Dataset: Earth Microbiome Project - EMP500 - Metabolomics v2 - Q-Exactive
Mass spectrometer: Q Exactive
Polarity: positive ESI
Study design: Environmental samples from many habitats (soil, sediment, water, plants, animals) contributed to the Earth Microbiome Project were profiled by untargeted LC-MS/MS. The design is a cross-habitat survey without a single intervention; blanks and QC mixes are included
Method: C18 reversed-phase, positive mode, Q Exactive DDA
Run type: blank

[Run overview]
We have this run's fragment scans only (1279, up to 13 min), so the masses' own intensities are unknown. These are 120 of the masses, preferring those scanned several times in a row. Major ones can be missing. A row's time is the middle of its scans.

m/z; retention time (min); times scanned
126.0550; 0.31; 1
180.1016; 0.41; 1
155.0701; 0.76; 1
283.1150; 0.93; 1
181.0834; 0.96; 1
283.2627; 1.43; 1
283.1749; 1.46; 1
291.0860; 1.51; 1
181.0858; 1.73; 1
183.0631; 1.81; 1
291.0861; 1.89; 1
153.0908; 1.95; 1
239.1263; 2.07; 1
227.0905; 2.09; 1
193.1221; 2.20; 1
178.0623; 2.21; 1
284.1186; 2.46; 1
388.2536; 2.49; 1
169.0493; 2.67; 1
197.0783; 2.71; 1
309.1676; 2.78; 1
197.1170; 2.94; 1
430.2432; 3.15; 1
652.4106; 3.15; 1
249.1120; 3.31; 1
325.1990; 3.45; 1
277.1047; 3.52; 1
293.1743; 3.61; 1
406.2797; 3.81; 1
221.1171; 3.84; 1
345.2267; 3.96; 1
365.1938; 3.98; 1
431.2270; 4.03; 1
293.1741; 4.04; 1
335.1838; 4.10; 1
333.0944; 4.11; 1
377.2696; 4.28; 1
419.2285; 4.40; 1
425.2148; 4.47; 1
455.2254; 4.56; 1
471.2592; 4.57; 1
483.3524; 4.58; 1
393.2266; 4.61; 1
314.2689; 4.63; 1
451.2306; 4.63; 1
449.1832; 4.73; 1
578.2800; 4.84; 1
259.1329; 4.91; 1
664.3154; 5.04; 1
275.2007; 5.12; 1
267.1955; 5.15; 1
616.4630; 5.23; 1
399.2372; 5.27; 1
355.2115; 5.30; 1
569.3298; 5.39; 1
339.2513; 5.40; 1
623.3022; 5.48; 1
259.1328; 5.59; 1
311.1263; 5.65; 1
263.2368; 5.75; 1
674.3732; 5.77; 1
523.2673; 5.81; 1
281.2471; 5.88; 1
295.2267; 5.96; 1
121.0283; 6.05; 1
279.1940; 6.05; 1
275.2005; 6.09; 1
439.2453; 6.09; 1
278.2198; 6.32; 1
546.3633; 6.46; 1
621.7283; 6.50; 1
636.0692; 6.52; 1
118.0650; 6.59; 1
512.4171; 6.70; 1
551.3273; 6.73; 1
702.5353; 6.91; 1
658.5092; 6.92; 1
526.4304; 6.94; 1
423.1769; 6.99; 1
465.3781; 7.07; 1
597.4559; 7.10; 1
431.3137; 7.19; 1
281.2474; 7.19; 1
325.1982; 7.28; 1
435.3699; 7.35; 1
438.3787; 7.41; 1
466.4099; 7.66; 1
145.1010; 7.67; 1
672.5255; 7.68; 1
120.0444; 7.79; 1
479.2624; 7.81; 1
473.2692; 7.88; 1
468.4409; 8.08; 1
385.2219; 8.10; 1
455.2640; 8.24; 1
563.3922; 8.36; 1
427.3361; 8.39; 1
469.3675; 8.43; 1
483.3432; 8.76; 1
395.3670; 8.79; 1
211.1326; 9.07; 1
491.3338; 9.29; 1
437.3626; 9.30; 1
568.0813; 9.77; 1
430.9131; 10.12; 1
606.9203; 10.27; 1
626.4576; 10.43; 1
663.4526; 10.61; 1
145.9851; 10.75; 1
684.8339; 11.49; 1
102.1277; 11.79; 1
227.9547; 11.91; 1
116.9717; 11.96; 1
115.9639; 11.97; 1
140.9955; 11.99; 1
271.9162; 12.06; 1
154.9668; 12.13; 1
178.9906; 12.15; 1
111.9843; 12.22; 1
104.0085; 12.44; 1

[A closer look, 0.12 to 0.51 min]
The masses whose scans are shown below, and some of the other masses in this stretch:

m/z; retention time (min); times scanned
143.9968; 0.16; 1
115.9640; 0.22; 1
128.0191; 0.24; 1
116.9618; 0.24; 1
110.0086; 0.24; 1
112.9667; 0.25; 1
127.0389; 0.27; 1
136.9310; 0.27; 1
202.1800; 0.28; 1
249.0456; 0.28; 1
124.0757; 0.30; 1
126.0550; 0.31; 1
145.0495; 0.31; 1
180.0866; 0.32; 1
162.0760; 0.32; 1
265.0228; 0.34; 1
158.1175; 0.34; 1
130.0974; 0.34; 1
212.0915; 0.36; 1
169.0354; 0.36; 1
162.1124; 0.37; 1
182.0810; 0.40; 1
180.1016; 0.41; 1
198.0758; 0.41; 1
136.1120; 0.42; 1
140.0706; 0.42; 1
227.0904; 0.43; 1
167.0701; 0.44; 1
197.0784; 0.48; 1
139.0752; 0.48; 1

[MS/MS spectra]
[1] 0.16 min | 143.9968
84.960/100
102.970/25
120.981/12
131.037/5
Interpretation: Likely inorganic or metal-containing ion.

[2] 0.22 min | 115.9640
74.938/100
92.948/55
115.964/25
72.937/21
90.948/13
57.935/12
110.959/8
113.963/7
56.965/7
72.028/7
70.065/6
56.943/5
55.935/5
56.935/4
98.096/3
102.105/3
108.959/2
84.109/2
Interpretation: Likely inorganic or metal-containing ion.

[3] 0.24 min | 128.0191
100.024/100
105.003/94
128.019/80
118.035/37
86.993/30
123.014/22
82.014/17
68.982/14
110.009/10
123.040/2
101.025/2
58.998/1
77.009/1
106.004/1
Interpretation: Reads as magnesium adduct ion (MgC3H6NO3+).

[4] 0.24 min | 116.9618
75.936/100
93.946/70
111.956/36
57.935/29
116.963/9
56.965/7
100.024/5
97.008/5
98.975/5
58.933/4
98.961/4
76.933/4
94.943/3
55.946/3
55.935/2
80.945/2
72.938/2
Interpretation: Likely inorganic or metal-containing ion.

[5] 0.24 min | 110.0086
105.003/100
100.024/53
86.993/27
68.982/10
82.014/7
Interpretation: Reads as magnesium adduct ion (MgC3H4NO2+).

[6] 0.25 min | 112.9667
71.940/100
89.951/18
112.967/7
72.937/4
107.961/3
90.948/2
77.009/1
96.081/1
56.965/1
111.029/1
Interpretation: Likely inorganic or metal-containing ion.

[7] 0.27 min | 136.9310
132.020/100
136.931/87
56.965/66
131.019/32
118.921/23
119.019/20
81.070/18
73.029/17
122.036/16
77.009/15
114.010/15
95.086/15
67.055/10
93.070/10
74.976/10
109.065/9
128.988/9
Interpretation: Precursor loses H2O to 118.921, HPO3 to 56.965. Formula: undetermined. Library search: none.

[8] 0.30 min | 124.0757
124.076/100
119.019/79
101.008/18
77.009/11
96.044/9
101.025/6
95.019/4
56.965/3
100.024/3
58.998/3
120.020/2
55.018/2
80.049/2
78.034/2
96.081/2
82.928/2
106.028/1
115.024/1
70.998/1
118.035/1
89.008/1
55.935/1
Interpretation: C7H10NO+; most likely C7H9NO as [M+H]+. No structure assigned.

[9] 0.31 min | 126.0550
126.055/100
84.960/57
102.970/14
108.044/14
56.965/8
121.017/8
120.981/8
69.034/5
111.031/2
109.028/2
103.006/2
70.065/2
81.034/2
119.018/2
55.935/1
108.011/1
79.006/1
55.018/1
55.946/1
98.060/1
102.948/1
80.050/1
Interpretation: The ion is C6H8NO2+.

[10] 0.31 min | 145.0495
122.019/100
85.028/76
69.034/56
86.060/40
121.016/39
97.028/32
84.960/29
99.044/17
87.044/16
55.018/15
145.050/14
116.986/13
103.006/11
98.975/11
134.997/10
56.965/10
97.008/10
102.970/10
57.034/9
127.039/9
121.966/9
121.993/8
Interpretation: The ion is C6H9O4+.

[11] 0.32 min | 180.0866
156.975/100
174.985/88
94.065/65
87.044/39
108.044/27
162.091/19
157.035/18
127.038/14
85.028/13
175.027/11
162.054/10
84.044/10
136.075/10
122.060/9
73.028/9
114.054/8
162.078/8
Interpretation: Ion formula probably C6H14NO5+.

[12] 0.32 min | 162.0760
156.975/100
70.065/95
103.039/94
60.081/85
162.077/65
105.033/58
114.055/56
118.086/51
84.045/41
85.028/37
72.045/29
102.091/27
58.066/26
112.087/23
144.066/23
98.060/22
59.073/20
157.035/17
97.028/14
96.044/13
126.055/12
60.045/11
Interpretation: The ion is C6H12NO4+.
Ranked candidates for C6H13NO5 [M+H-H2O]+: Glucosamine, NC1C(O)OC(CO)C(O)C1O 14%; 2-amino-6-(hydroxymethyl)oxane-3,4,5-triol, NC1OC(CO)C(O)C(O)C1O 11%; 3-amino-3-deoxy-glucopyranose, NC1C(O)C(O)OC(CO)C1O 7%; something else 68%
Peaks: 58.066 C3H8N+; 60.045 C2H6NO+; 60.081 C3H10N+; 70.065 C4H8N+ loss of C2H4O4; 72.045 C3H6NO+ loss of C3H6O3; 84.045 C4H6NO+ loss of C2H6O3; 85.028 C4H5O2+ loss of C2H7NO2; 96.044 C5H6NO+; 97.028 C5H5O2+; 98.060 C5H8NO+ loss of CH2O2 + H2O; 103.039 C4H7O3+ loss of C2H5NO; 114.055 C5H8NO2+ loss of CH4O2; 118.086 C5H12NO2+ loss of CO2; 126.055 C6H8NO2+ loss of 2 H2O; 144.066 C6H10NO3+ loss of H2O; 162.077 precursor

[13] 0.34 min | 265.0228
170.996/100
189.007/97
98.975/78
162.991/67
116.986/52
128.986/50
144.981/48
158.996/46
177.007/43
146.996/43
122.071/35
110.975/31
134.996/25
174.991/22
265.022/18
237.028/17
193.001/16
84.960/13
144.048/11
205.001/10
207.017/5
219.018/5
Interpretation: Reads as calcium adduct ion (CaC7H13O8+).

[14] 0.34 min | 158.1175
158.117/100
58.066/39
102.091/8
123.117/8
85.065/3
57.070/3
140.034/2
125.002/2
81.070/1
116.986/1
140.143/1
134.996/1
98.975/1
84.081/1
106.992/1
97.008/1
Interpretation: C8H16NO2+; most likely C8H15NO2 as [M+H]+. No structure assigned.
Ranked candidates for C8H15NO2 [M+H]+: N-(3-hydroxypropyl)-3-methylbut-2-enamide, CC(C)=CC(=O)NCCCO 6%; N-(3-hydroxypropyl)-2-methylbut-2-enamide, CC=C(C)C(=O)NCCCO 4%; something else 90%
Peaks: 57.070 C4H9+; 58.066 C3H8N+; 85.065 C5H9O+ loss of C3H7NO; 102.091 C5H12NO+ loss of C3H4O; 158.117 precursor

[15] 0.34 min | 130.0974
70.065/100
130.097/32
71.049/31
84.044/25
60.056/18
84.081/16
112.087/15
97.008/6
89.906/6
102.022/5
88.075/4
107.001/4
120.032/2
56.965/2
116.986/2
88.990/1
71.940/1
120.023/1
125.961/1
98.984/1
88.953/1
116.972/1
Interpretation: The ion is C5H12N3O+.
Ranked candidates for C5H11N3O [M+H]+: 4-guanidinobutanal, N=C(N)NCCCC=O 24%; 2-hydroxypyrrolidine-1-carboximidamide, N=C(N)N1CCCC1O 4%; something else 72%
Peaks: 70.065 C4H8N+ loss of CH4N2O; 71.049 C4H7O+ loss of CH5N3; 84.044 C4H6NO+ loss of CH6N2; 88.075 C4H10NO+ loss of CH2N2; 112.087 C5H10N3+ loss of H2O; 130.097 precursor

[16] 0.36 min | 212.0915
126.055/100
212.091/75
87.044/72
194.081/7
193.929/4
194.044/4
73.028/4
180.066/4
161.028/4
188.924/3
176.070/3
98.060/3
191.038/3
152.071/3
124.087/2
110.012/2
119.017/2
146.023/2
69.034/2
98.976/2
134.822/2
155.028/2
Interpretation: C10H14NO4+; most likely C10H13NO4 as [M+H]+. No structure assigned.
Ranked candidates for C10H13NO4 [M+H]+: 4-(3-hydroxy-2-methyl-4-oxo-1-pyridinyl)butanoic acid, Cc1c(O)c(=O)ccn1CCCC(=O)O 12%; 4-[5-hydroxy-2-(hydroxymethyl)pyridin-1-ium-1-yl]butanoate, O=C([O-])CCC[n+]1cc(O)ccc1CO 4%; something else 84%
Peaks: 87.044 C4H7O2+; 126.055 C6H8NO2+ loss of C4H6O2; 194.081 C10H12NO3+ loss of H2O; 212.091 precursor

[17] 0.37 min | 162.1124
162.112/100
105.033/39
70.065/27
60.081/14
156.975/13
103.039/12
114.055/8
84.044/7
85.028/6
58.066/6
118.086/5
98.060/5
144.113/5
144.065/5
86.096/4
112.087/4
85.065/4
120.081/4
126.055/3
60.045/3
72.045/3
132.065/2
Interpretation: The ion is C7H16NO3+.
Peaks: 58.066 C3H8N+; 60.045 C2H6NO+; 60.081 C3H10N+; 70.065 C4H8N+ loss of C3H8O3; 72.045 C3H6NO+ loss of C4H10O2; 84.044 C4H6NO+; 85.028 C4H5O2+; 85.065 C5H9O+ loss of C2H7NO2; 86.096 C5H12N+ loss of C2H4O3; 98.060 C5H8NO+; 103.039 C4H7O3+ loss of C3H9N; 114.055 C5H8NO2+; 118.086 C5H12NO2+ loss of C2H4O; 132.065 C5H10NO3+ loss of C2H6; 162.112 precursor

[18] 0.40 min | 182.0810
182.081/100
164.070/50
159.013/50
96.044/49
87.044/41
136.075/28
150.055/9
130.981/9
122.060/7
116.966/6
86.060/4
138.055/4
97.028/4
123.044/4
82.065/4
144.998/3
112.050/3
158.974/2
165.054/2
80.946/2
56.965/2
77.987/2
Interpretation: The ion is C9H12NO3+.
Ranked candidates for C9H11NO3 [M+H]+: 4-(4-oxo-1-pyridinyl)butanoic acid, O=C(O)CCCn1ccc(=O)cc1 6%; 4-(2-oxo-1-pyridinyl)butanoic acid, O=C(O)CCCn1ccccc1=O 4%; O=C([O-])CCC[n+]1cccc(O)c1 (in silico) 4%; something else 86%
Peaks: 82.065 C5H8N+; 86.060 C4H8NO+ loss of C5H4O2; 87.044 C4H7O2+ loss of C5H5NO; 96.044 C5H6NO+ loss of C4H6O2; 97.028 C5H5O2+ loss of C4H7NO; 122.060 C7H8NO+ loss of C2H4O2; 123.044 C7H7O2+ loss of C2H5NO; 136.075 C8H10NO+ loss of CH2O2; 138.055 C7H8NO2+ loss of C2H4O; 150.055 C8H8NO2+ loss of CH4O; 164.070 C9H10NO2+ loss of H2O; 165.054 C9H9O3+ loss of NH3; 182.081 precursor

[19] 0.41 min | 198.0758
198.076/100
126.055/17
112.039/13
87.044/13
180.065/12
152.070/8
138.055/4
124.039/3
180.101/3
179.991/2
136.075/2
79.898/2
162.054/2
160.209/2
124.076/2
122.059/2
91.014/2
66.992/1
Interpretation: The ion is C9H12NO4+.
Peaks: 87.044 C4H7O2+; 112.039 C5H6NO2+ loss of C4H6O2; 122.059 C7H8NO+ loss of C2H4O3; 124.039 C6H6NO2+ loss of C3H6O2; 124.076 C7H10NO+ loss of C2H2O3; 126.055 C6H8NO2+ loss of C3H4O2; 138.055 C7H8NO2+ loss of C2H4O2; 152.070 C8H10NO2+ loss of CH2O2; 162.054 C9H8NO2+ loss of 2 H2O; 180.065 C9H10NO3+ loss of H2O; 198.076 precursor

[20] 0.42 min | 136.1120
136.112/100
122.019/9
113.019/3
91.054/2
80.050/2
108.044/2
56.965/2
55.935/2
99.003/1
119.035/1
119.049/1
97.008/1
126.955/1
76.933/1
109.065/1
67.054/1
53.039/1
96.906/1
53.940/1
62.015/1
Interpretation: The ion is C9H14N+.

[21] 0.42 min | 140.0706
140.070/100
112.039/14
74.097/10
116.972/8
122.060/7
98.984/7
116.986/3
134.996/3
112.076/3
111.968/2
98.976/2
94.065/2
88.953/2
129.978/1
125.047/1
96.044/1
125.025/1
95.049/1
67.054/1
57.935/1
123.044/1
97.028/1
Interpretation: The ion is C7H10NO2+. A better scan would help confirm this.

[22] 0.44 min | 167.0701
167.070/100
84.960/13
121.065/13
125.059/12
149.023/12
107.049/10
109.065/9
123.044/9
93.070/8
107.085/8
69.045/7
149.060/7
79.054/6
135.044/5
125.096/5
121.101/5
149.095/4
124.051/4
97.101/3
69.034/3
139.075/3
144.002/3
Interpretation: C9H11O3+; most likely C9H10O3 as [M+H]+. No structure assigned.
Ranked candidates: Vanylglycol, COc1cc(C(O)CO)ccc1O as [M+H-H2O]+ 10%; 2-methoxy-3,5-dimethylcyclohexa-2,5-diene-1,4-dione, COC1=C(C)C(=O)C(C)=CC1=O as [M+H]+ 7%; methyltetrahydrophthalic anhydride, CC12CC=CCC1C(=O)OC2=O as [M+H]+ 6%; 3,4-Dihydroxyphenylacetone, CC(=O)Cc1ccc(O)c(O)c1 as [M+H]+ 4%; something else 73%
Peaks: 69.034 C4H5O+ loss of C5H6O2; 79.054 C6H7+ loss of C3H4O3; 93.070 C7H9+ loss of C2H2O3; 107.049 C7H7O+ loss of C2H4O2; 109.065 C7H9O+ loss of C2H2O2; 121.065 C8H9O+ loss of CH2O2; 123.044 C7H7O2+ loss of C2H4O; 124.051 C7H8O2+•; 125.059 C7H9O2+ loss of C2H2O; 135.044 C8H7O2+ loss of CH4O; 139.075 C8H11O2+ loss of CO; 149.060 C9H9O2+ loss of H2O; 167.070 precursor

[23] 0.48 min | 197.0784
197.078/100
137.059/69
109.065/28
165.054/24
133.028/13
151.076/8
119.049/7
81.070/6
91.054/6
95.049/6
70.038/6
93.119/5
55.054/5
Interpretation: Ion formula probably C8H14NaO4+.
Ranked candidates for C8H14O4 [M+Na]+: Suberic acid, O=C(O)CCCCCCC(=O)O 16%; something else 84%
Peaks: 55.054 C4H7+; 81.070 C6H9+; 91.054 C7H7+; 95.049 C6H7O+; 109.065 C7H9O+; 119.049 C8H7O+; 137.059 C8H9O2+; 197.078 precursor

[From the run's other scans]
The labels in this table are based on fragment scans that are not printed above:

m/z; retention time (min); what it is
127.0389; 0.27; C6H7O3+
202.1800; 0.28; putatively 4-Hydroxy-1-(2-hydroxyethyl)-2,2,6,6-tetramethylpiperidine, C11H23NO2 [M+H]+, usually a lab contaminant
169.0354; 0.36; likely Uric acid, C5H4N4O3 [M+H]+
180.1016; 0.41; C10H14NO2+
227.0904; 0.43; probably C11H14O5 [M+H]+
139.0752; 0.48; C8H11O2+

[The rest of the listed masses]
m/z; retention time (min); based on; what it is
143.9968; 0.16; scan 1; probably an inorganic or metal-containing ion
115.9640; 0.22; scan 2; probably an inorganic or metal-containing ion
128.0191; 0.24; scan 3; probably a magnesium adduct ion
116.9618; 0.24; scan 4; probably an inorganic or metal-containing ion
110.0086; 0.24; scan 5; probably a magnesium adduct ion
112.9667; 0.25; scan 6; probably an inorganic or metal-containing ion
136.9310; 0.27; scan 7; unlabelled
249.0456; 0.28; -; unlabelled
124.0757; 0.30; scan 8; probably C7H9NO [M+H]+
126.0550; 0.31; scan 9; probably C6H8NO2+
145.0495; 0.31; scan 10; probably C6H9O4+
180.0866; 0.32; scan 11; tentatively C6H14NO5+
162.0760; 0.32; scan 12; C6H12NO4+
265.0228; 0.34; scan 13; probably a calcium adduct ion
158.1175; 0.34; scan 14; probably C8H15NO2 [M+H]+
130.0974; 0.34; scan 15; C5H12N3O+
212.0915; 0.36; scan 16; probably C10H13NO4 [M+H]+
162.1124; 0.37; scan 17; C7H16NO3+
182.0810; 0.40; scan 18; C9H12NO3+
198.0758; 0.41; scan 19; C9H12NO4+
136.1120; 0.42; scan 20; probably C9H14N+
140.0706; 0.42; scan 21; probably C7H10NO2+
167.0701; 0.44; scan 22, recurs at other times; probably C9H10O3 [M+H]+ (perhaps background, or a peak's tail)
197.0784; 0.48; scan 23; tentatively C8H14NaO4+